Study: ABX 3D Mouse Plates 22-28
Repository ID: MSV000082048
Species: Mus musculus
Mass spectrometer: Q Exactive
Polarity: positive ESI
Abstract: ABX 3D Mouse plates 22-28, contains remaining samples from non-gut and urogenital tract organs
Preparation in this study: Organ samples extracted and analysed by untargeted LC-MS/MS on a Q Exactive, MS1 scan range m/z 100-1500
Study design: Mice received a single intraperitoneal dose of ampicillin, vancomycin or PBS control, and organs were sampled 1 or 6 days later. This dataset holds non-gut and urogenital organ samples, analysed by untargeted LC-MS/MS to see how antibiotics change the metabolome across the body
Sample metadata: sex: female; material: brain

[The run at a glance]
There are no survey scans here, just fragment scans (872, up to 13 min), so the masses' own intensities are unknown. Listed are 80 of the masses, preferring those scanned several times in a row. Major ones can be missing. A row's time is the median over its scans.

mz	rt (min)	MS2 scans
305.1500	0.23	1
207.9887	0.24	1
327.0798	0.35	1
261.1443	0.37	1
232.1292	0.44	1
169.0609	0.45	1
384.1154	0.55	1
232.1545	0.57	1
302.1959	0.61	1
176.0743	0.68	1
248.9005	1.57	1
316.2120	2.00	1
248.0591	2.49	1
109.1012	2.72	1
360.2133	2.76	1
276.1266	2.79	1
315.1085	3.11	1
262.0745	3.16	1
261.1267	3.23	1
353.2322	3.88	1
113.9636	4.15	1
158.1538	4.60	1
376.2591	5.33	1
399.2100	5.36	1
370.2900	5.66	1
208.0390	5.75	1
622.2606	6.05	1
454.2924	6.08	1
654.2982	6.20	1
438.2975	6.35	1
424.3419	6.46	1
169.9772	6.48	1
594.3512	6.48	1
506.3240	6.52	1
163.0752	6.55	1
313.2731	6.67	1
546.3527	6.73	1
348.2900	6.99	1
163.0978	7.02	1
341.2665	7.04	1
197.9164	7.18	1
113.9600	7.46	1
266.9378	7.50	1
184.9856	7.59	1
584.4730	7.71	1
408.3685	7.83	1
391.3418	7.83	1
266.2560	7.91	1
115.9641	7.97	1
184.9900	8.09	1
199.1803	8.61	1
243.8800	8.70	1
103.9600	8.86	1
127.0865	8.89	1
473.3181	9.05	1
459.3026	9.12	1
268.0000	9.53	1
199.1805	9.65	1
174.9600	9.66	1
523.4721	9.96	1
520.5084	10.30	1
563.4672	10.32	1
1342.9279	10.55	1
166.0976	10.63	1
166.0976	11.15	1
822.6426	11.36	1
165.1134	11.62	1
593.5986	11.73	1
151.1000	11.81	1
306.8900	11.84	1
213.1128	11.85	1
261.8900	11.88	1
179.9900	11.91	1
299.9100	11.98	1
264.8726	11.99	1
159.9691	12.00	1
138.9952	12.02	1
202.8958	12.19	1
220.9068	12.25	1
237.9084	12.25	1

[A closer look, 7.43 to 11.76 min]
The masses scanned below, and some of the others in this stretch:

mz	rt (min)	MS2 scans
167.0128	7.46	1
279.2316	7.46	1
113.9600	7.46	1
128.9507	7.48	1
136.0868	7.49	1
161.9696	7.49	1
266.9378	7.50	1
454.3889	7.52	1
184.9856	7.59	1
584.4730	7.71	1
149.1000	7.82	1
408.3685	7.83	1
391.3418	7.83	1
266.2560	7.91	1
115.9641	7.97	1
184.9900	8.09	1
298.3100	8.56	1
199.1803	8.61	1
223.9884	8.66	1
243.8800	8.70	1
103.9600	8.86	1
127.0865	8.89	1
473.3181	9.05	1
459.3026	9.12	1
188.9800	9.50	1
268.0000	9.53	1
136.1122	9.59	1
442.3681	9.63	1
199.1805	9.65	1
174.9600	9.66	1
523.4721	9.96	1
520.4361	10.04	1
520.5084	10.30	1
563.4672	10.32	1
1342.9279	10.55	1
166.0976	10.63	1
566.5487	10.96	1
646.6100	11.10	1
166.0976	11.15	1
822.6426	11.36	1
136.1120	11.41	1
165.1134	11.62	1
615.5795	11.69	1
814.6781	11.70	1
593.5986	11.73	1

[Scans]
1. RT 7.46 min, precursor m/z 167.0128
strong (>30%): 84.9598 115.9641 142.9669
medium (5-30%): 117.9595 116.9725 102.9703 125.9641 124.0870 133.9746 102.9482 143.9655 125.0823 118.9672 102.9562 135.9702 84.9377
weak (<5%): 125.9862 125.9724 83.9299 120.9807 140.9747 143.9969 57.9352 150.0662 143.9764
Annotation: Reads as inorganic or metal-containing ion. (p = 0.80)

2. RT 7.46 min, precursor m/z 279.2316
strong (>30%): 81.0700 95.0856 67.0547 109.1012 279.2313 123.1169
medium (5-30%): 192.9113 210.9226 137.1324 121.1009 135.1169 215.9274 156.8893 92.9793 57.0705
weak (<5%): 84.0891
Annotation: Composition C18H31O2+; not identified further. (p = 1.00). Likely class: Fatty Acyls.
Peaks: 279.2313: C18H31O2+ precursor; 137.1324: C10H17+ loss of C8H14O2; 135.1169: C10H15+ loss of C8H16O2; 123.1169: C9H15+ loss of C9H16O2; 121.1009: C9H13+ loss of C9H18O2; 109.1012: C8H13+ loss of C10H18O2; 95.0856: C7H11+ loss of C11H20O2; 81.0700: C6H9+ loss of C12H22O2; 67.0547: C5H7+; 57.0705: C4H9+

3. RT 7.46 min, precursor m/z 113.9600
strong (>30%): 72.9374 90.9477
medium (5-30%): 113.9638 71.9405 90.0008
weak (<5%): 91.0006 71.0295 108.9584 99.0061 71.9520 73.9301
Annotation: Reads as inorganic or metal-containing ion. (p = 0.80)

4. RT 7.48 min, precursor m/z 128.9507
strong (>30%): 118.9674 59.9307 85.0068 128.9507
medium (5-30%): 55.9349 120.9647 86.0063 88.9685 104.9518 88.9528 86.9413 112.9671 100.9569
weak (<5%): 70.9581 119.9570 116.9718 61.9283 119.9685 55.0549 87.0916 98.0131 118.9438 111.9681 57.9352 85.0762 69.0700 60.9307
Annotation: Reads as inorganic or metal-containing ion. (p = 0.80)

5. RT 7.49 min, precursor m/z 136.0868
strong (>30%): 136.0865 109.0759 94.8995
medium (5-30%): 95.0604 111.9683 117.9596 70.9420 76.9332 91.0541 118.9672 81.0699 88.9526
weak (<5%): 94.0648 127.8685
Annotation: Composition C7H10N3+; not identified further.

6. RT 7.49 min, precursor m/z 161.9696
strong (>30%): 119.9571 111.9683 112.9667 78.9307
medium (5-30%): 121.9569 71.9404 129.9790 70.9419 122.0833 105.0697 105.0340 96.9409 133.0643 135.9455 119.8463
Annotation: Reads as inorganic or metal-containing ion. (p = 0.80)

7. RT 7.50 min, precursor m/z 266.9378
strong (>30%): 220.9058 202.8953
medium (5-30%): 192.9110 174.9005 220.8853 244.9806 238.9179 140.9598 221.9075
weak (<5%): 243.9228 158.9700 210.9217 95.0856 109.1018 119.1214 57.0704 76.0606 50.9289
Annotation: Reads as inorganic or metal-containing ion. (p = 0.80)

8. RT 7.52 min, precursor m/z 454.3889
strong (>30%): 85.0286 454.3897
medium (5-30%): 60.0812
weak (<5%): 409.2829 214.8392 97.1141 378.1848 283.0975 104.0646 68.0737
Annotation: Ion formula probably C27H52NO4+. (p = 0.83).
Peaks: 454.3897: C27H52NO4+ precursor; 85.0286: C4H5O2+; 60.0812: C3H10N+

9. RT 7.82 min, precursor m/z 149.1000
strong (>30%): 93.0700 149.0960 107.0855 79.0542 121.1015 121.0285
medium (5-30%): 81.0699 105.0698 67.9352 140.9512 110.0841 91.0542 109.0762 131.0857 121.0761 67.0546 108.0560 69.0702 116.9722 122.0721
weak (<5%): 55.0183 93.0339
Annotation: No formula scored well. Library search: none.

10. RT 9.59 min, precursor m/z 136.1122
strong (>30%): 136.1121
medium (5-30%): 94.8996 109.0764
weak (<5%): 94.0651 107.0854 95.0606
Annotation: Composition C9H14N+; not identified further.

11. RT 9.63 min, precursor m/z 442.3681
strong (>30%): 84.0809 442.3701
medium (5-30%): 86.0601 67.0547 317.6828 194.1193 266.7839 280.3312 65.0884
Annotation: Ion formula probably C29H48NO2+. (p = 0.62).
Peaks: 442.3701: C29H48NO2+ precursor; 86.0601: C4H8NO+; 84.0809: C5H10N+; 67.0547: C5H7+
Structure candidates for C29H47NO2 [M+H]+, most likely first: COC1CCC2(C)C(CCC3C4CCC5(CC(C)=C4CC32)OC2CC(C)CNC2C5C)C1 25%; CC1=C2CC3C(CCC4(C)CC(O)CCC34C)C2CCC2(C1)OC1CC(C)CNC1C2C 4%; CC(CC1CCCCN(C)C1=O)C1CCC2C3CC=C4CC(O)CCC4(C)C3CCC12C 4%; none of these 67%

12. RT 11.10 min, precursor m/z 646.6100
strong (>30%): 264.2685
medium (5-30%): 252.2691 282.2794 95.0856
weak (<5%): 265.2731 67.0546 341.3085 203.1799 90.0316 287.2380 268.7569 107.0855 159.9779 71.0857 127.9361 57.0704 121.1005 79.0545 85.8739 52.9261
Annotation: Cer 18:1;O2/24:2, C42H79NO3, [M+H]+; ceramide by its class-specific fragments.
Peaks: 282.2794: C18H36NO+; 264.2685: C18H34N+; 252.2691: C17H34N+; 95.0856: C7H11+; 67.0546: C5H7+

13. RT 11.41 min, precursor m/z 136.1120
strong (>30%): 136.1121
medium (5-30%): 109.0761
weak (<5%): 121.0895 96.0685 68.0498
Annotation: Composition C9H14N+; not identified further.

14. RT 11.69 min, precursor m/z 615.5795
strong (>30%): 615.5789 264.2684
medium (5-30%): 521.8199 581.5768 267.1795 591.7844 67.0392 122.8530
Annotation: Likely CCCCCCCCCCCCCCCCCC(=O)NCCNC(=O)CCCCCCCCCCCCCCCCC or a close isomer (C38H76N2O2, [M+Na]+). Another ion of the same compound would help confirm this. (p = 0.71).
Peaks: 615.5789: C38H76N2NaO2+ precursor; 264.2684: C18H34N+

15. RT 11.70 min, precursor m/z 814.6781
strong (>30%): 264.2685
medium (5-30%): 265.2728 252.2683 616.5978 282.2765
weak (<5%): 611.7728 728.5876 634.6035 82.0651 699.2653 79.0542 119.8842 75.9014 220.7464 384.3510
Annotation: Likely the lipid HexCer 41:1;O3 (C47H91NO9, [M+H]+). A better scan would help confirm this. (p = 0.87).
Peaks: 264.2685: C18H34N+; 252.2683: C17H34N+

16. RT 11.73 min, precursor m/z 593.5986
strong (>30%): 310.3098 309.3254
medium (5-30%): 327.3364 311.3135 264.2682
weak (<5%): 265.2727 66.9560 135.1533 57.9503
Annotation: Comes out with scan 14, and the two masses fit one molecule, C38H76N2O2, as [M+Na]+ there and [M+H]+ here. Likely CCCCCCCCCCCCCCCCCC(=O)NCCNC(=O)CCCCCCCCCCCCCCCCC or a close isomer (C38H76N2O2, [M+H]+). (p = 0.75). Likely class: Fatty Acyls.
Peaks: 327.3364: C20H43N2O+; 310.3098: C20H40NO+; 309.3254: C20H41N2+; 264.2682: C18H34N+

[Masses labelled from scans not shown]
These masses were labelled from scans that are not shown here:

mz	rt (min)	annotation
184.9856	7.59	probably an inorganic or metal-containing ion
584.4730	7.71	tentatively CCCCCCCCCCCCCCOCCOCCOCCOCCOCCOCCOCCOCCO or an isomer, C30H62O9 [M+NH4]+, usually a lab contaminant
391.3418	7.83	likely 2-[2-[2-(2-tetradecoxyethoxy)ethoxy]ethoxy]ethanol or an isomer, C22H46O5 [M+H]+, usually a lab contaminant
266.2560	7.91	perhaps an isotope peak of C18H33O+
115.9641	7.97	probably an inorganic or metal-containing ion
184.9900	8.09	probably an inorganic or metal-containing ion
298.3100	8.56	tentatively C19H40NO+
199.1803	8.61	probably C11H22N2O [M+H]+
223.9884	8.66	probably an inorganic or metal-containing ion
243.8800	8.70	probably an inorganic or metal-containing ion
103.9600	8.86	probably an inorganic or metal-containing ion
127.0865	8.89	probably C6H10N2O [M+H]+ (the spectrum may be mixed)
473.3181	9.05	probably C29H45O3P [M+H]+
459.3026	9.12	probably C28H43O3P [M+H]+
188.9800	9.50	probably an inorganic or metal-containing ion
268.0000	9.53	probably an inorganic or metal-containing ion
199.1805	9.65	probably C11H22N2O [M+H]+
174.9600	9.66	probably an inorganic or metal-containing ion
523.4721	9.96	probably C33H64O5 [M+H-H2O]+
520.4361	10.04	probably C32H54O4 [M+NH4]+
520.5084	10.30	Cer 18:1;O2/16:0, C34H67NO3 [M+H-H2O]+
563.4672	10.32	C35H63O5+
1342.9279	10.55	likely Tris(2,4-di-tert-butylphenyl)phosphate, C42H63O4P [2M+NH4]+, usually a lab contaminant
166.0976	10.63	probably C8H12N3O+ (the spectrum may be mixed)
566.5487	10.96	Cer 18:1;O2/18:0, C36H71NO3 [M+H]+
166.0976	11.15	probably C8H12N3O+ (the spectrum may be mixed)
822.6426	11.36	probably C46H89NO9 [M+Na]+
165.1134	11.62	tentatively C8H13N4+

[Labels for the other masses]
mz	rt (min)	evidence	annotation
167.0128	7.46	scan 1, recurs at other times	probably an inorganic or metal-containing ion (perhaps background, or a peak's tail)
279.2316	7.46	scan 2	C18H31O2+
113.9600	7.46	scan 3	probably an inorganic or metal-containing ion
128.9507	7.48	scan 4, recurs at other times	probably an inorganic or metal-containing ion (perhaps background, or a peak's tail)
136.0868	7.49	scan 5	probably C7H10N3+
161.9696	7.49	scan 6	probably an inorganic or metal-containing ion
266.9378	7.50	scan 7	probably an inorganic or metal-containing ion
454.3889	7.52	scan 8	tentatively C27H52NO4+
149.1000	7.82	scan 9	unlabelled
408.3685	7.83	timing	probably [M+NH4]+ of the molecule that gives 391.3418 (C22H46O5), usually a lab contaminant
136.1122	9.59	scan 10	probably C9H14N+
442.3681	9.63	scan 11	tentatively C29H48NO2+
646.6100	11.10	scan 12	Cer 18:1;O2/24:2, C42H79NO3 [M+H]+
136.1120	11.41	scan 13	probably C9H14N+
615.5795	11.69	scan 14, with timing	probably [M+Na]+ of the molecule that gives 593.5986 (C38H76N2O2), usually a lab contaminant
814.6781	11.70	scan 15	likely HexCer 41:1;O3, C47H91NO9 [M+H]+
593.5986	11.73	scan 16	likely CCCCCCCCCCCCCCCCCC(=O)NCCNC(=O)CCCCCCCCCCCCCCCCC or an isomer, C38H76N2O2 [M+H]+, usually a lab contaminant

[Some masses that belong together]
- At 7.83 min, 2 masses probably come from one molecule, likely 2-[2-[2-(2-tetradecoxyethoxy)ethoxy]ethoxy]ethanol or an isomer (C22H46O5), usually a lab contaminant: 391.3418 [M+H]+ and 408.3685 [M+NH4]+.
- At 11.73 min, 2 masses probably come from one molecule, likely CCCCCCCCCCCCCCCCCC(=O)NCCNC(=O)CCCCCCCCCCCCCCCCC or an isomer (C38H76N2O2), usually a lab contaminant: 593.5986 [M+H]+ and 615.5795 [M+Na]+.